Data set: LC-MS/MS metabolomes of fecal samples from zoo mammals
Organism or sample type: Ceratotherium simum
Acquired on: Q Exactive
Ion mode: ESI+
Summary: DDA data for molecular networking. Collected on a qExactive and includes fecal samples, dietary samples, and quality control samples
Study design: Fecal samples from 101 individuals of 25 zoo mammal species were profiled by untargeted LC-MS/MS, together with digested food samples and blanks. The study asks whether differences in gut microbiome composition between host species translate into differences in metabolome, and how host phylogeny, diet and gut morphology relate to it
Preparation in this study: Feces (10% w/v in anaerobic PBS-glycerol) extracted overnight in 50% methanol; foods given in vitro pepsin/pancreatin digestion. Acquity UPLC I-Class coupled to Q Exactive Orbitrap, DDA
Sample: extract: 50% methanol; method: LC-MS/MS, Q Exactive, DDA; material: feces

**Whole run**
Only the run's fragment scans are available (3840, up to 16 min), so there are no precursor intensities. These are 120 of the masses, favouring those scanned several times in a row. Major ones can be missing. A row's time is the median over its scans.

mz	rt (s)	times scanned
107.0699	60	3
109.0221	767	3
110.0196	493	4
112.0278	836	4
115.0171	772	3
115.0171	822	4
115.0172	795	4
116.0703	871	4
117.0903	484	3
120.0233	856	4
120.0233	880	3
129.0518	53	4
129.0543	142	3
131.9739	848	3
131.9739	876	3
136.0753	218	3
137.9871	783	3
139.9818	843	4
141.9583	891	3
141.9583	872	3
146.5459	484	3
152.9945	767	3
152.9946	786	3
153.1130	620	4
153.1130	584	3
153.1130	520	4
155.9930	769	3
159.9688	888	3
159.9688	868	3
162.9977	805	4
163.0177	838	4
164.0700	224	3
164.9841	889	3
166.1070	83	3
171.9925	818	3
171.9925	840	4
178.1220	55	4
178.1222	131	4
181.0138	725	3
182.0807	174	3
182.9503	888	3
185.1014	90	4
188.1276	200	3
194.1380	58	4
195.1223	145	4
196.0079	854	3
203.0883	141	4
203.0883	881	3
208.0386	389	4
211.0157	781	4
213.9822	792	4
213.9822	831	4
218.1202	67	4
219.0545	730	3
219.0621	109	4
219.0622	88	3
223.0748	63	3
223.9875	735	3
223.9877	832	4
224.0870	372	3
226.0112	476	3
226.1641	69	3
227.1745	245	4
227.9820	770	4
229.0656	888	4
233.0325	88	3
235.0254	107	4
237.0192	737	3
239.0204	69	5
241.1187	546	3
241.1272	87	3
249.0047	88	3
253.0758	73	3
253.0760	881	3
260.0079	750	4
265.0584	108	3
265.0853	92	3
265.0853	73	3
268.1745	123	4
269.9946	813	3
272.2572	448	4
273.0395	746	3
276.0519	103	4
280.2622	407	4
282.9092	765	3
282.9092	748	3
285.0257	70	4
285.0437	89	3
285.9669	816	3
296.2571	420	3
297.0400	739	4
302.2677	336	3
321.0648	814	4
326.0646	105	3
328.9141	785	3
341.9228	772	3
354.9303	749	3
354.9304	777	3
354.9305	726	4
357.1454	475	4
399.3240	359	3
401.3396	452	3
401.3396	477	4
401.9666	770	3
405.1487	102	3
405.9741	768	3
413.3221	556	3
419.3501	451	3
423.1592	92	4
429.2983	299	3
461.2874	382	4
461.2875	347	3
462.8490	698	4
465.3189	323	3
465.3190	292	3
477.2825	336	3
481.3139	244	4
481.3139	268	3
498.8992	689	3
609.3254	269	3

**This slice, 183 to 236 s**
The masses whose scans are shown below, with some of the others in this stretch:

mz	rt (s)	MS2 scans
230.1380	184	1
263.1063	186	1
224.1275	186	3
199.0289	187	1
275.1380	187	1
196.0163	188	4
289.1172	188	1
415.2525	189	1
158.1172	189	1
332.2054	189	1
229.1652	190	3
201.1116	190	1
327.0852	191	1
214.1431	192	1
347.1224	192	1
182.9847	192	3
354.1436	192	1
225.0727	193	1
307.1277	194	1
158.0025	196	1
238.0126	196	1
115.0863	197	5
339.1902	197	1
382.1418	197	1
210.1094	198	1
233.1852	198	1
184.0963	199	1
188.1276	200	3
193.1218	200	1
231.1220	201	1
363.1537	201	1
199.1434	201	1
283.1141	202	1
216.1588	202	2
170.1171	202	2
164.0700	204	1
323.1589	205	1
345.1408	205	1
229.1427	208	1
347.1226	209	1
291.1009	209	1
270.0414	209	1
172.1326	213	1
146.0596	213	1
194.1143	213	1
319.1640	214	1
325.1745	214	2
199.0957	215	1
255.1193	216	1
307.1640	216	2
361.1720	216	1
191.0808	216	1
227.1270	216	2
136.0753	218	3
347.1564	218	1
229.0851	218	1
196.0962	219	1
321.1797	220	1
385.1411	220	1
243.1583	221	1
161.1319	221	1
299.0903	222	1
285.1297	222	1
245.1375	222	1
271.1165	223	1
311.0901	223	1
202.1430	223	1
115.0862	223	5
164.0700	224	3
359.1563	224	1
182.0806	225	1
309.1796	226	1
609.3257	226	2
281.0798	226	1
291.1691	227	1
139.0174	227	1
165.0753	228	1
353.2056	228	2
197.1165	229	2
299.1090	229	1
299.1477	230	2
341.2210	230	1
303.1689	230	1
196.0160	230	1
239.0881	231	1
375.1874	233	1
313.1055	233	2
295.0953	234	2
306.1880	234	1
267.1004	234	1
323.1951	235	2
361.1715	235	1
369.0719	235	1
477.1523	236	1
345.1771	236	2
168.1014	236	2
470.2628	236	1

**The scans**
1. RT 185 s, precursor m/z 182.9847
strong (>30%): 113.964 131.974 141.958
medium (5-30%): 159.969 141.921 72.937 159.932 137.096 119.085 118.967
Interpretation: Likely inorganic or metal-containing ion. Estimated probability 0.80.

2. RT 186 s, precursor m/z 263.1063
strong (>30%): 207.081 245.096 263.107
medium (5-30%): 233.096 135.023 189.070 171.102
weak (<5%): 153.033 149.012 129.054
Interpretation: Level 4: C18H15O2+.
Annotated peaks:
- m/z 189.070 C15H9+ (C3H6O2 lost)
- m/z 207.081 C15H11O+ (C3H4O lost)
- m/z 233.096 C17H13O+ (CH2O lost)
- m/z 245.096 C18H13O+ (H2O lost)
- m/z 263.107 C18H15O2+ precursor

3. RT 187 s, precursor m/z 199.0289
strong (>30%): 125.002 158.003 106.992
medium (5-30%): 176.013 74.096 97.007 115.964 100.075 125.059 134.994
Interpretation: Small ions: 125.059 C7H9O2+.

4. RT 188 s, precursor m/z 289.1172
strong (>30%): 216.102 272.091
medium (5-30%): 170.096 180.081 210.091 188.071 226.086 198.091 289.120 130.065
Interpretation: [M+H]+ of C15H16N2O4; best candidate, uncertain: O=C(O)CCC1NC(C(=O)O)Cc2c1[nH]c1ccccc21. Estimated probability 0.59. Likely class: Harmala alkaloids.
Annotated peaks:
- m/z 130.065 C9H8N+
- m/z 170.096 C12H12N+
- m/z 180.081 C13H10N+
- m/z 188.071 C11H10NO2+
- m/z 198.091 C13H12NO+ (C2H5NO3 lost)
- m/z 210.091 C14H12NO+ (CH5NO3 lost)
- m/z 216.102 C13H14NO2+ (C2H3NO2 lost)
- m/z 226.086 C14H12NO2+ (CH5NO2 lost)
- m/z 272.091 C15H14NO4+ (NH3 lost)
- m/z 289.120 C15H17N2O4+ precursor
Chance of each structure for C15H16N2O4 [M+H]+:
- O=C(O)CCC1NC(C(=O)O)Cc2c1[nH]c1ccccc21 0.59
- O=C(O)CCC1(C(=O)O)NCCc2c1[nH]c1ccccc21 0.04
- other 0.37

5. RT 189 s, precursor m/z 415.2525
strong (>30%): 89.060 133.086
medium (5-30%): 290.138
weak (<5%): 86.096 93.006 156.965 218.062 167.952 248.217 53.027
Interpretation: [M+H]+ of C18H38O10, probably Nonaethylene glycol, OCCOCCOCCOCCOCCOCCOCCOCCOCCO. Estimated probability 0.71.
Annotated peaks:
- m/z 89.060 C4H9O2+ from *CCOCCO
- m/z 133.086 C6H13O3+ from *CCOCCOCCO
Chance of each structure for C18H38O10 [M+H]+:
- Nonaethylene glycol, OCCOCCOCCOCCOCCOCCOCCOCCOCCO 0.71
- other 0.29

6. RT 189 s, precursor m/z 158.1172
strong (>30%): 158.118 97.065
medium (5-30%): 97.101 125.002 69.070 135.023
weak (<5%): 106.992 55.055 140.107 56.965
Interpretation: Composition C8H16NO2+; not identified further. Estimated probability 1.00.
Annotated peaks:
- m/z 55.055 C4H7+
- m/z 69.070 C5H9+ (C3H7NO2 lost)
- m/z 97.065 C6H9O+ (C2H7NO lost)
- m/z 97.101 C7H13+ (CH3NO2 lost)
- m/z 140.107 C8H14NO+ (H2O lost)
- m/z 158.118 C8H16NO2+ precursor

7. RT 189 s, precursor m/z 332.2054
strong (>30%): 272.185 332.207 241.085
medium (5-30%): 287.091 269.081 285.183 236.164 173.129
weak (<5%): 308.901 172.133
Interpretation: Likely formula C16H29NO6 ([M+H]+, ion C16H30NO6+). This scan alone may not settle the call. Estimated probability 0.90.
Annotated peaks:
- m/z 236.164 C14H22NO2+
- m/z 272.185 C14H26NO4+ (C2H4O2 lost)
- m/z 332.207 C16H30NO6+ precursor

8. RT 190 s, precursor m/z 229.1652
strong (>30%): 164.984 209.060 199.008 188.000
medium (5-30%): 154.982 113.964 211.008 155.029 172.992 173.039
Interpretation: Tentative composition C10H21N4O2+. The call may need more than this one scan. Some main peaks are unassigned, so the spectrum may be mixed.

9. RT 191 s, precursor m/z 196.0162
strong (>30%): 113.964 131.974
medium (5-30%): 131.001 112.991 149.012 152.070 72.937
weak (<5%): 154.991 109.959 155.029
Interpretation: Reads as iron adduct ion (FeC6H10N3O+). Estimated probability 0.86.

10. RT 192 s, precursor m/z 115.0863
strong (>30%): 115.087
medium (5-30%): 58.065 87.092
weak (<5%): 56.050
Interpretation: [M+H]+ of C5H10N2O; best candidate, uncertain: 1,3-Dimethyl-2-imidazolidinone, CN1CCN(C)C1=O. Estimated probability 0.68.
Annotated peaks:
- m/z 56.050 C3H6N+ (C2H5NO lost)
- m/z 58.065 C3H8N+ (C2H3NO lost)
- m/z 87.092 C4H11N2+ (CO lost)
- m/z 115.087 C5H11N2O+ precursor
Chance of each structure for C5H10N2O [M+H]+:
- 1,3-Dimethyl-2-imidazolidinone, CN1CCN(C)C1=O 0.68
- 1-methylpiperazin-2-one, CN1CCNCC1=O 0.07
- other 0.25

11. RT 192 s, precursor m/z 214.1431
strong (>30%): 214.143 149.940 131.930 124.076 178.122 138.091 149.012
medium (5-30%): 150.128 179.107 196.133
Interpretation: Tentative composition C11H20NO3+.

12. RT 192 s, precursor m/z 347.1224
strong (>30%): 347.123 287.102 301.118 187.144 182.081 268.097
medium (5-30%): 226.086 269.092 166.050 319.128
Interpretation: Tentative composition C17H19N2O6+. This scan alone may not settle the call. Estimated probability 0.76.
Annotated peaks:
- m/z 166.050 C8H8NO3+
- m/z 182.081 C9H12NO3+
- m/z 226.086 C14H12NO2+
- m/z 268.097 C16H14NO3+ (CH5NO3 lost)
- m/z 269.092 C15H13N2O3+ (C2H6O3 lost)
- m/z 287.102 C15H15N2O4+ (C2H4O2 lost)
- m/z 301.118 C16H17N2O4+ (CH2O2 lost)
- m/z 319.128 C16H19N2O5+ (CO lost)
- m/z 347.123 C17H19N2O6+ precursor

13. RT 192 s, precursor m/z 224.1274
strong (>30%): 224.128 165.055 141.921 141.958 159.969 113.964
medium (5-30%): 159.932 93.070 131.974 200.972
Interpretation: Composition C12H18NO3+; not identified further. This scan alone may not settle the call. Some main peaks are unassigned, so the spectrum may be mixed.

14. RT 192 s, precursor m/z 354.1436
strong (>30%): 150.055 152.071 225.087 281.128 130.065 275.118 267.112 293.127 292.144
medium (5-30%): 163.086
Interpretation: Likely formula C19H19N3O4 ([M+H]+, ion C19H20N3O4+). Estimated probability 0.81.
Annotated peaks:
- m/z 130.065 C9H8N+
- m/z 150.055 C8H8NO2+
- m/z 152.071 C8H10NO2+
- m/z 163.086 C9H11N2O+
- m/z 225.087 C10H13N2O4+
- m/z 267.112 C16H15N2O2+ (C3H5NO2 lost)
- m/z 275.118 C18H15N2O+ (CH5NO3 lost)
- m/z 281.128 C17H17N2O2+ (C2H3NO2 lost)
- m/z 292.144 C18H18N3O+ (CH2O3 lost)
- m/z 293.127 C18H17N2O2+ (CH3NO2 lost)
Chance of each structure for C19H19N3O4 [M+H]+:
- Cc1ncc(CO)c(C2NC(C(=O)O)Cc3c2[nH]c2ccccc32)c1O 0.40
- Cc1ncc(CO)c(C=NC(Cc2c[nH]c3ccccc23)C(=O)O)c1O 0.05
- O=C(O)C1=CC(=CC=NC(Cc2c[nH]c3ccccc23)C(=O)O)CCN1 0.04
- other 0.51

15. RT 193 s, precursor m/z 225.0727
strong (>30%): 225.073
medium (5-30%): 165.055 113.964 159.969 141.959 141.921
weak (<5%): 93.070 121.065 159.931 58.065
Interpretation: Composition C9H14NaO5+; not identified further. This ion alone may not settle the call.

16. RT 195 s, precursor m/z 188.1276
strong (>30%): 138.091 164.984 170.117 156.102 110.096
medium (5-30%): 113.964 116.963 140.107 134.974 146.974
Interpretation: Likely formula C9H17NO3 ([M+H]+, ion C9H18NO3+). Estimated probability 0.87.
Annotated peaks:
- m/z 110.096 C7H12N+ (C2H6O3 lost)
- m/z 138.091 C8H12NO+
- m/z 140.107 C8H14NO+ (CH4O2 lost)
- m/z 156.102 C8H14NO2+ (CH4O lost)
- m/z 170.117 C9H16NO2+ (H2O lost)

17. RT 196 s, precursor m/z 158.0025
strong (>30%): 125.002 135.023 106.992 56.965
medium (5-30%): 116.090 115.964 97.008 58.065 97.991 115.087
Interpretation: Reads as calcium adduct ion (CaC6H4N3+). Estimated probability 0.63.

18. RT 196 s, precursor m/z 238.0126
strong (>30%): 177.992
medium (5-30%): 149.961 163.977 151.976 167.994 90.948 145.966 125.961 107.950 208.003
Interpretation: Likely inorganic or metal-containing ion. Estimated probability 0.80.

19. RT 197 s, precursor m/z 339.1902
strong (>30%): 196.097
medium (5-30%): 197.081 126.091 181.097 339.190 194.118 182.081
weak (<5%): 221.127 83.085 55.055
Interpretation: Tentative formulas, best first: C17H27N2O5+ 0.89. Top candidate: [M+H]+ of C17H26N2O5. Assuming C17H27N2O5+: fragment formulas: 221.127 C12H17N2O2+, 197.081 C10H13O4+, 196.097 C10H14NO3+, 194.118 C11H16NO2+, 182.081 C9H12NO3+, 181.097 C9H13N2O2+, 126.091 C7H12NO+.

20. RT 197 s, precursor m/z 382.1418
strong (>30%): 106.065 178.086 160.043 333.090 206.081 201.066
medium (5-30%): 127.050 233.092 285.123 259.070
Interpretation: Likely formula C17H23N3O5S ([M+H]+, ion C17H24N3O5S+). Estimated probability 0.81. Likely class: Carboxylic acids and derivatives.
Annotated peaks:
- m/z 106.065 C7H8N+
- m/z 127.050 C5H7N2O2+
- m/z 160.043 C6H10NO2S+
- m/z 178.086 C10H12NO2+
- m/z 201.066 C11H9N2O2+
- m/z 206.081 C11H12NO3+
- m/z 233.092 C12H13N2O3+
- m/z 285.123 C16H17N2O3+
- m/z 333.090 C16H17N2O4S+
Chance of each structure for C17H23N3O5S [M+H]+:
- COC(=O)C(NC(=O)C(N)c1ccccc1)C1NC(C(=O)O)C(C)(C)S1 (in silico) 0.14
- other 0.86

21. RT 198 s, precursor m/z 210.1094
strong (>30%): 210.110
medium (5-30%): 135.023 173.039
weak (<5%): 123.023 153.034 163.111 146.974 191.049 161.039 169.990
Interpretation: Comes out with scan 16, and together they fit one molecule, C9H17NO3, as [M+H]+ there and [M+Na]+ here. The ion is then C9H17NNaO3+.

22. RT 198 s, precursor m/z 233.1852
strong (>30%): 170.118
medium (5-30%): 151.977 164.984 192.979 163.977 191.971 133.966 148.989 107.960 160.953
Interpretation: Tentative composition C11H25N2O3+. This ion alone may not settle the call. Estimated probability 0.86.
Annotated peaks:
- m/z 170.118 C9H16NO2+

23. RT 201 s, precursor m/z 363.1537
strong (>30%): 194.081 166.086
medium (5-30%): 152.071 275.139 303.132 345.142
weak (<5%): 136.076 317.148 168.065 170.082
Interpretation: Tentative composition C18H23N2O6+. Estimated probability 0.50.
Annotated peaks:
- m/z 152.071 C8H10NO2+
- m/z 166.086 C9H12NO2+
- m/z 194.081 C10H12NO3+
- m/z 275.139 C15H19N2O3+ (C3H4O3 lost)

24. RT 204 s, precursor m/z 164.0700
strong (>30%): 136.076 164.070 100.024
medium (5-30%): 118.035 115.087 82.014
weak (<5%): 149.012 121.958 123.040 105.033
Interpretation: Composition C9H10NO2+; not identified further. This ion alone may not settle the call. Estimated probability 0.98.
Annotated peaks:
- m/z 136.076 C8H10NO+ (CO lost)
- m/z 164.070 C9H10NO2+ precursor

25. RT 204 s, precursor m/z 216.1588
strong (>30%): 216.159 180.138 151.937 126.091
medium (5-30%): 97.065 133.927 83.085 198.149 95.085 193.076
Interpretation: Composition C11H22NO3+; not identified further. Estimated probability 1.00.
Annotated peaks:
- m/z 83.085 C6H11+
- m/z 95.085 C7H11+
- m/z 97.065 C6H9O+
- m/z 126.091 C7H12NO+ (C4H10O2 lost)
- m/z 180.138 C11H18NO+ (2 H2O lost)
- m/z 198.149 C11H20NO2+ (H2O lost)
- m/z 216.159 C11H22NO3+ precursor

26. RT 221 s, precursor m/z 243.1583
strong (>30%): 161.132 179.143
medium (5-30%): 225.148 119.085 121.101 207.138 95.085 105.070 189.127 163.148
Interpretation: Likely formula C13H22O4 ([M+H]+, ion C13H23O4+). Estimated probability 0.91.
Annotated peaks:
- m/z 95.085 C7H11+
- m/z 105.070 C8H9+
- m/z 119.085 C9H11+
- m/z 121.101 C9H13+
- m/z 161.132 C12H17+
- m/z 163.148 C12H19+ (CH4O4 lost)
- m/z 179.143 C12H19O+ (CH2O2 + H2O lost)
- m/z 189.127 C13H17O+ (3 H2O lost)
- m/z 207.138 C13H19O2+ (2 H2O lost)
- m/z 225.148 C13H21O3+ (H2O lost)

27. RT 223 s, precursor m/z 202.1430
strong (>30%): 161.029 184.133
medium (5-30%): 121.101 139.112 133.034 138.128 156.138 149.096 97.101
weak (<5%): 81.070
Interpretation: Likely formula C10H19NO3 ([M+H]+, ion C10H20NO3+). Estimated probability 0.98. Likely class: Fatty Acyls.
Annotated peaks:
- m/z 81.070 C6H9+
- m/z 97.101 C7H13+
- m/z 121.101 C9H13+
- m/z 138.128 C9H16N+ (CH2O2 + H2O lost)
- m/z 139.112 C9H15O+ (CH5NO2 lost)
- m/z 149.096 C10H13O+ (2 H2O + NH3 lost)
- m/z 156.138 C9H18NO+ (CH2O2 lost)
- m/z 184.133 C10H18NO2+ (H2O lost)
Chance of each structure for C10H19NO3 [M+H]+:
- 10-amino-10-oxodecanoic acid, NC(=O)CCCCCCCCC(=O)O 0.44
- other 0.56

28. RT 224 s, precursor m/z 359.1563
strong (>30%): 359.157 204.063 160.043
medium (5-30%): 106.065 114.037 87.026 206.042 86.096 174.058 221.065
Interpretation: Likely formula C17H24N2O5 ([M+Na]+, ion C17H24N2NaO5+). This scan alone may not settle the call. Estimated probability 0.73.
Annotated peaks:
- m/z 86.096 C5H12N+
- m/z 106.065 C7H8N+
- m/z 204.063 C9H11NNaO3+
- m/z 206.042 C8H9NNaO4+
- m/z 221.065 C9H12NNaO4+•
- m/z 359.157 C17H24N2NaO5+ precursor

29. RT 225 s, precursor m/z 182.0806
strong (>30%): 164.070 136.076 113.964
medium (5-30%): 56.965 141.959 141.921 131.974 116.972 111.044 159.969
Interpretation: Tentative composition C9H12NO3+. Estimated probability 0.89.
Annotated peaks:
- m/z 111.044 C6H7O2+ (C3H5NO lost)
- m/z 136.076 C8H10NO+ (CH2O2 lost)
- m/z 164.070 C9H10NO2+ (H2O lost)

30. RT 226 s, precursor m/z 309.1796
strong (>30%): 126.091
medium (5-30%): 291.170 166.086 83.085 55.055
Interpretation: C16H25N2O4+ fits the precursor's mass; [M+H]+ of C16H24N2O4. Structure not assigned.
Annotated peaks:
- m/z 55.055 C4H7+
- m/z 83.085 C6H11+
- m/z 126.091 C7H12NO+
- m/z 166.086 C9H12NO2+
- m/z 291.170 C16H23N2O3+ (H2O lost)

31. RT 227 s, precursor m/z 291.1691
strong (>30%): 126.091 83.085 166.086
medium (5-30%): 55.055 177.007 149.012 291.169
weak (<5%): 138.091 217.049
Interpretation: Elutes with scan 30, and the two masses fit one molecule, C16H24N2O4, as [M+H]+ there and [M+H-H2O]+ here. So this ion is probably C16H23N2O3+.
Annotated peaks:
- m/z 55.055 C4H7+
- m/z 83.085 C6H11+
- m/z 126.091 C7H12NO+
- m/z 138.091 C8H12NO+
- m/z 166.086 C9H12NO2+
- m/z 291.169 C16H23N2O3+ precursor

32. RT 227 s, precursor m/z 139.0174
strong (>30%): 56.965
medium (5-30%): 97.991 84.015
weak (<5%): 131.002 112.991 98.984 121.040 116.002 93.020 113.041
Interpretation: Reads as calcium adduct ion (CaC4H7N2O+). Estimated probability 0.92.

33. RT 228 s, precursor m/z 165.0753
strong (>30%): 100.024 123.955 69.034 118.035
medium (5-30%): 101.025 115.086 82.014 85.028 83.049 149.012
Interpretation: Likely formula C6H12O5 ([M+H]+, ion C6H13O5+). Some main peaks are unassigned, so the spectrum may be mixed.

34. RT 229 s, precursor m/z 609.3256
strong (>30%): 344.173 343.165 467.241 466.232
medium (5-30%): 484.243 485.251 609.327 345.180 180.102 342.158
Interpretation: Composition C33H45N4O7+; not identified further. Estimated probability 0.93. Likely class: Tetrapyrroles and derivatives.
Annotated peaks:
- m/z 180.102 C10H14NO2+
- m/z 343.165 C19H23N2O4+
- m/z 344.173 C19H24N2O4+•
- m/z 345.180 C19H25N2O4+
- m/z 466.232 C26H32N3O5+
- m/z 484.243 C26H34N3O6+
- m/z 485.251 C26H35N3O6+•
- m/z 609.327 C33H45N4O7+ precursor

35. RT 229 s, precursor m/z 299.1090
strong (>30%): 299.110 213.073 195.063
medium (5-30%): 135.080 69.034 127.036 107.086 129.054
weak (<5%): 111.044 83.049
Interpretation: [M+Na]+ of C12H20O7, probably 3R-[3R-(3R-Hydroxybutyryloxy)-butyryloxy)buteric acid, CC(O)CC(=O)OC(C)CC(=O)OC(C)CC(=O)O. Estimated probability 0.71.
Annotated peaks:
- m/z 69.034 C4H5O+
- m/z 83.049 C5H7O+
- m/z 107.086 C8H11+
- m/z 111.044 C6H7O2+
- m/z 127.036 C4H8NaO3+
- m/z 129.054 C6H9O3+
- m/z 135.080 C9H11O+
- m/z 195.063 C8H12NaO4+
- m/z 213.073 C8H14NaO5+ (C4H6O2 lost)
- m/z 299.110 C12H20NaO7+ precursor
Chance of each structure for C12H20O7 [M+Na]+:
- 3R-[3R-(3R-Hydroxybutyryloxy)-butyryloxy)buteric acid, CC(O)CC(=O)OC(C)CC(=O)OC(C)CC(=O)O 0.71
- other 0.29

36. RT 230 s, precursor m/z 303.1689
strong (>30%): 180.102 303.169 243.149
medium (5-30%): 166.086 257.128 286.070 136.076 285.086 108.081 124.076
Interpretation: Likely formula C17H22N2O3 ([M+H]+, ion C17H23N2O3+). Estimated probability 0.85.
Annotated peaks:
- m/z 108.081 C7H10N+
- m/z 124.076 C7H10NO+
- m/z 136.076 C8H10NO+
- m/z 166.086 C9H12NO2+
- m/z 180.102 C10H14NO2+
- m/z 243.149 C15H19N2O+ (C2H4O2 lost)
- m/z 257.128 C15H17N2O2+ (C2H6O lost)
- m/z 303.169 C17H23N2O3+ precursor
Chance of each structure for C17H22N2O3 [M+H]+:
- CCC1=C(C)C(=O)NC1=Cc1[nH]c(C)c(CCC(=O)O)c1C 0.17
- CCC1=C(C)C(=O)NC1=Cc1[nH]c(C)c(CC(=O)OC)c1C 0.04
- C=CC1=C(C)C(Cc2[nH]cc(CCC(=O)OC)c2C)NC1=O 0.04
- other 0.75

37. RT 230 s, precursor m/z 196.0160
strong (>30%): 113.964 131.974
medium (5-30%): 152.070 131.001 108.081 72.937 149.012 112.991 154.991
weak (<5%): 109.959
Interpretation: Reads as iron adduct ion (FeC6H10N3O+). Estimated probability 0.86.

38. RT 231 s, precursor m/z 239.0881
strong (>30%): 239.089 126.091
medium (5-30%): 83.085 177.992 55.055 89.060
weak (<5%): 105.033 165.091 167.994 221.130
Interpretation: Tentative composition C10H16NaO5+. This ion alone may not settle the call.

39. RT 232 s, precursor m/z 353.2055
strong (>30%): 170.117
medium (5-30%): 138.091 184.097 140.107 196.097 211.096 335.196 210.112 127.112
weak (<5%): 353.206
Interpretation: Tentative composition C18H29N2O5+. This scan alone may not settle the call. Estimated probability 0.79.
Annotated peaks:
- m/z 127.112 C8H15O+
- m/z 138.091 C8H12NO+
- m/z 140.107 C8H14NO+
- m/z 170.117 C9H16NO2+
- m/z 184.097 C9H14NO3+
- m/z 196.097 C10H14NO3+
- m/z 210.112 C11H16NO3+
- m/z 211.096 C11H15O4+
- m/z 335.196 C18H27N2O4+ (H2O lost)
- m/z 353.206 C18H29N2O5+ precursor

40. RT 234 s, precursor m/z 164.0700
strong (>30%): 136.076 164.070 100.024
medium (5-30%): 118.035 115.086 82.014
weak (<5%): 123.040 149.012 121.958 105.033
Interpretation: Composition C9H10NO2+; not identified further. This scan alone may not settle the call. Estimated probability 0.98.
Annotated peaks:
- m/z 136.076 C8H10NO+ (CO lost)
- m/z 164.070 C9H10NO2+ precursor

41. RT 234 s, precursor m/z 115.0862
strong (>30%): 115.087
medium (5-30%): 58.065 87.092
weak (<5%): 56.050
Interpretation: [M+H]+ of C5H10N2O; best candidate, uncertain: 1,3-Dimethyl-2-imidazolidinone, CN1CCN(C)C1=O. Estimated probability 0.68.
Annotated peaks:
- m/z 56.050 C3H6N+ (C2H5NO lost)
- m/z 58.065 C3H8N+ (C2H3NO lost)
- m/z 87.092 C4H11N2+ (CO lost)
- m/z 115.087 C5H11N2O+ precursor
Chance of each structure for C5H10N2O [M+H]+:
- 1,3-Dimethyl-2-imidazolidinone, CN1CCN(C)C1=O 0.68
- 1-methylpiperazin-2-one, CN1CCNCC1=O 0.07
- other 0.25

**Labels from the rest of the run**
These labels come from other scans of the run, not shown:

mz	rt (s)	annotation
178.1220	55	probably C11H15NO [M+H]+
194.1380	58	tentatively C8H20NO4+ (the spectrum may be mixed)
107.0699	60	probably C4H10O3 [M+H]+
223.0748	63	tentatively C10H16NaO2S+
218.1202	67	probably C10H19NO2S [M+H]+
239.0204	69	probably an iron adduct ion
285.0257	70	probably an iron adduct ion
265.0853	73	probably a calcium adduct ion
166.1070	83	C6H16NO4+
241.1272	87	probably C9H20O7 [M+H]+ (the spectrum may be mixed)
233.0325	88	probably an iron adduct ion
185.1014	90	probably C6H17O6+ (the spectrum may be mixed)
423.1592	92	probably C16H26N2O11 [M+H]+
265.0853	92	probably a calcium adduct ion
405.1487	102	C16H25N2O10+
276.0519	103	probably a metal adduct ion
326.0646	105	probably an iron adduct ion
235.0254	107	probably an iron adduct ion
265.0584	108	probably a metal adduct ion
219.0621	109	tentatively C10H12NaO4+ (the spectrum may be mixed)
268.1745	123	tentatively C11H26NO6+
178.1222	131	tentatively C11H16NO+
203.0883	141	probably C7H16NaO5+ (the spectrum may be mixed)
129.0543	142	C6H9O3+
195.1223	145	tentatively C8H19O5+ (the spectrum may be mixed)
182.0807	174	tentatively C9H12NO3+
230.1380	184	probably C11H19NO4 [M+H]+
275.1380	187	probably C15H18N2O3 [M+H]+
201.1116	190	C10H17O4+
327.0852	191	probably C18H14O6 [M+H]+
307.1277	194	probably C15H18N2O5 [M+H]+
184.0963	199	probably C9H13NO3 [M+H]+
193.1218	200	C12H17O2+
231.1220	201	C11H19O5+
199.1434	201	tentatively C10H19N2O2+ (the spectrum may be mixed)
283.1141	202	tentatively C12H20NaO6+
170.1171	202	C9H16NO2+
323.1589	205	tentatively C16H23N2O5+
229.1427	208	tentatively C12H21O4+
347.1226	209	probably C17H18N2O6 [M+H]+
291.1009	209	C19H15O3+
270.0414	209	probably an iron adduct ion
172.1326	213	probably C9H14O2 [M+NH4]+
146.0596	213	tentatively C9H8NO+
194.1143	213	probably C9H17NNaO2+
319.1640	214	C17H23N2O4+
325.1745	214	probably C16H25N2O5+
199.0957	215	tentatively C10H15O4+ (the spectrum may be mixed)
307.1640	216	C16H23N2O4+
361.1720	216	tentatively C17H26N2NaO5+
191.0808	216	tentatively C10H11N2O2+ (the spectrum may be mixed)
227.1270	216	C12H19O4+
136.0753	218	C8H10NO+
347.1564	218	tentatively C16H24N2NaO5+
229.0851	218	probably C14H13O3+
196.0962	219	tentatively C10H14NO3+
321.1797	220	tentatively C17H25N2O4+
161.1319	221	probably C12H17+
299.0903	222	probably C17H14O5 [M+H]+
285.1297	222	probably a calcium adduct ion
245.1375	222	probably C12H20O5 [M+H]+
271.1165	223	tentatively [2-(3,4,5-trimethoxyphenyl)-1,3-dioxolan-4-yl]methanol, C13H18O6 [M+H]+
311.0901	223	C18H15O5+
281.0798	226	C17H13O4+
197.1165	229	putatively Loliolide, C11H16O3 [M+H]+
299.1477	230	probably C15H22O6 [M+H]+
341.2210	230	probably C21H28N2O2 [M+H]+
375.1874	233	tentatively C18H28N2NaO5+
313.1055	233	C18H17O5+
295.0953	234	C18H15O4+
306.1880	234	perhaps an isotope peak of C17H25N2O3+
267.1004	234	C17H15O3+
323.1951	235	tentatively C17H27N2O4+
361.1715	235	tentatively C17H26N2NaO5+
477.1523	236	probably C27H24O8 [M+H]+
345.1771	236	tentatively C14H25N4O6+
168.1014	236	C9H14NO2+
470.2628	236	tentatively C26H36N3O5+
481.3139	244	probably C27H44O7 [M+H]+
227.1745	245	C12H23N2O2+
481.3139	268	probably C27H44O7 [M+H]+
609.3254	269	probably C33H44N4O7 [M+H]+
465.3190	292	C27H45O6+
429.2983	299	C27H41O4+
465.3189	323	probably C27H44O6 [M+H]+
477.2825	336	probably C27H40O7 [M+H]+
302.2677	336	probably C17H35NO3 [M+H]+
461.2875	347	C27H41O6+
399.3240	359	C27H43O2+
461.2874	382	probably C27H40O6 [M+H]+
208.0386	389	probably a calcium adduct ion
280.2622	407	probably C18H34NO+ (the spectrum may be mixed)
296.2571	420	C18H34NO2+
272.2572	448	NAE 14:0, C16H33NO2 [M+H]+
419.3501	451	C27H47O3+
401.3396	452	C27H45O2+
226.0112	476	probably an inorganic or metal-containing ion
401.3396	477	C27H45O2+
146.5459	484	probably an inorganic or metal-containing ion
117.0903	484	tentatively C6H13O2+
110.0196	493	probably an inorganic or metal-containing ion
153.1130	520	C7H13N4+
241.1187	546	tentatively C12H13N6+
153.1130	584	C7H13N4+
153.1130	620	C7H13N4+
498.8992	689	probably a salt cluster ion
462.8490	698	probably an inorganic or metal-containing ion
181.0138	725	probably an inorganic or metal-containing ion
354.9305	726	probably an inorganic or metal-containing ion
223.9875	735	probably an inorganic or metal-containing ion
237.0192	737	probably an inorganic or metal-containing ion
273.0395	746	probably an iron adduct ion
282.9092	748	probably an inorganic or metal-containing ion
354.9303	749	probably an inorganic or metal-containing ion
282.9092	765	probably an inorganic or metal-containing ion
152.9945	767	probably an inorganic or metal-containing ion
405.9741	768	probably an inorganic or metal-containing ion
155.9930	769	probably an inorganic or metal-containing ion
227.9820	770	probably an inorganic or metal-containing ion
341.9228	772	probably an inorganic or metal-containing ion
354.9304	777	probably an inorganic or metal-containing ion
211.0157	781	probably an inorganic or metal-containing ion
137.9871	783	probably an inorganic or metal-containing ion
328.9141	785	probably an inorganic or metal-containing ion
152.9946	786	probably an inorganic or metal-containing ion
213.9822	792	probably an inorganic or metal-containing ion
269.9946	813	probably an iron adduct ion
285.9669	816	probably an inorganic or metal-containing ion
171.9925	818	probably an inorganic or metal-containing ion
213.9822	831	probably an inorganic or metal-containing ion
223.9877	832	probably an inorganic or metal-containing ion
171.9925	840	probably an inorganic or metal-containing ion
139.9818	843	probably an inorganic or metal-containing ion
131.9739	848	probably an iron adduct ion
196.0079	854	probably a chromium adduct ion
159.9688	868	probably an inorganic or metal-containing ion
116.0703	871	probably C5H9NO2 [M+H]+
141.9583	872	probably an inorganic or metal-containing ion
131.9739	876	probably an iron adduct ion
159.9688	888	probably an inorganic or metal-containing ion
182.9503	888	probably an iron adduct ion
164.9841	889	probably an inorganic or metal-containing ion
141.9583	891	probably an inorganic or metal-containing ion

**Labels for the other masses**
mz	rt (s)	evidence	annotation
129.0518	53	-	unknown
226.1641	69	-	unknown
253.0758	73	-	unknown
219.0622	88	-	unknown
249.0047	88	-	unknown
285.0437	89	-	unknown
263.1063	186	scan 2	C18H15O2+
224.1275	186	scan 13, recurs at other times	probably C12H18NO3+ (the spectrum may be mixed) (perhaps background, or a peak's tail)
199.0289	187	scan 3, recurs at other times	unknown (perhaps background, or a peak's tail)
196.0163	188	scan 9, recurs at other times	probably an iron adduct ion (perhaps background, or a peak's tail)
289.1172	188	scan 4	tentatively O=C(O)CCC1NC(C(=O)O)Cc2c1[nH]c1ccccc21, C15H16N2O4 [M+H]+
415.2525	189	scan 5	likely Nonaethylene glycol, C18H38O10 [M+H]+, usually a lab contaminant
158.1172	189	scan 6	C8H16NO2+
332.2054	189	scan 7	probably C16H29NO6 [M+H]+
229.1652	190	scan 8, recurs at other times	tentatively C10H21N4O2+ (the spectrum may be mixed) (perhaps background, or a peak's tail)
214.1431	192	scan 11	tentatively C11H20NO3+
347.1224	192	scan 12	tentatively C17H19N2O6+
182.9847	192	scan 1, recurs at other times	probably an inorganic or metal-containing ion (perhaps background, or a peak's tail)
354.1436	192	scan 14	probably C19H19N3O4 [M+H]+
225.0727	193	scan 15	probably C9H14NaO5+
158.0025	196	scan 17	probably a calcium adduct ion
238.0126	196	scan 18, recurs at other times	probably an inorganic or metal-containing ion (perhaps background, or a peak's tail)
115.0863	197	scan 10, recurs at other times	tentatively 1,3-Dimethyl-2-imidazolidinone, C5H10N2O [M+H]+ (perhaps background, or a peak's tail)
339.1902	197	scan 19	unknown
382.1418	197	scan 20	probably C17H23N3O5S [M+H]+
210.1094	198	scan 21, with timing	probably [M+Na]+ of the molecule that gives 188.1276 (C9H17NO3)
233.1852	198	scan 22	tentatively C11H25N2O3+
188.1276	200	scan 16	probably C9H17NO3 [M+H]+
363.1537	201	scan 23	tentatively C18H23N2O6+
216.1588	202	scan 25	C11H22NO3+
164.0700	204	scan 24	probably C9H10NO2+
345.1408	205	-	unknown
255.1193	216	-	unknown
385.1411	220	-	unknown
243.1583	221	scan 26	probably C13H22O4 [M+H]+
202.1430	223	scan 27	probably C10H19NO3 [M+H]+
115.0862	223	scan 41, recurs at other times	tentatively 1,3-Dimethyl-2-imidazolidinone, C5H10N2O [M+H]+ (perhaps background, or a peak's tail)
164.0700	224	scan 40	probably C9H10NO2+
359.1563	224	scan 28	probably C17H24N2O5 [M+Na]+
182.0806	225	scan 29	tentatively C9H12NO3+
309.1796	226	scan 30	probably C16H24N2O4 [M+H]+
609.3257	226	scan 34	C33H45N4O7+
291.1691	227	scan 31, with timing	probably [M+H-H2O]+ of the molecule that gives 309.1796 (C16H24N2O4)
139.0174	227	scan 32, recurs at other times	probably a calcium adduct ion (perhaps background, or a peak's tail)
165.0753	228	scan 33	probably C6H12O5 [M+H]+ (the spectrum may be mixed)
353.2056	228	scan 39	tentatively C18H29N2O5+
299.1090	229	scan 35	likely 3R-[3R-(3R-Hydroxybutyryloxy)-butyryloxy)buteric acid, C12H20O7 [M+Na]+
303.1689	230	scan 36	probably C17H22N2O3 [M+H]+
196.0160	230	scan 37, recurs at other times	probably an iron adduct ion (perhaps background, or a peak's tail)
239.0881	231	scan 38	tentatively C10H16NaO5+
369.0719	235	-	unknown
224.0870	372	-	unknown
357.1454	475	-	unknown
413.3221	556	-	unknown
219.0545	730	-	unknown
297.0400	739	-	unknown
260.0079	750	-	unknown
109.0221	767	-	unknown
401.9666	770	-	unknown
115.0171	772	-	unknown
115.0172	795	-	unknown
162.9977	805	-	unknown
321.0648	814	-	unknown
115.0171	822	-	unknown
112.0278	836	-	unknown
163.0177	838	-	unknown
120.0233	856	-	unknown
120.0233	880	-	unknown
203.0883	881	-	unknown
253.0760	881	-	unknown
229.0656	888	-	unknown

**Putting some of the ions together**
- At 200 s, 2 masses probably come from one molecule, C9H17NO3: 188.1276 [M+H]+ and 210.1094 [M+Na]+.
- At 226 s, 2 masses probably come from one molecule, C16H24N2O4: 309.1796 [M+H]+ and 291.1691 [M+H-H2O]+.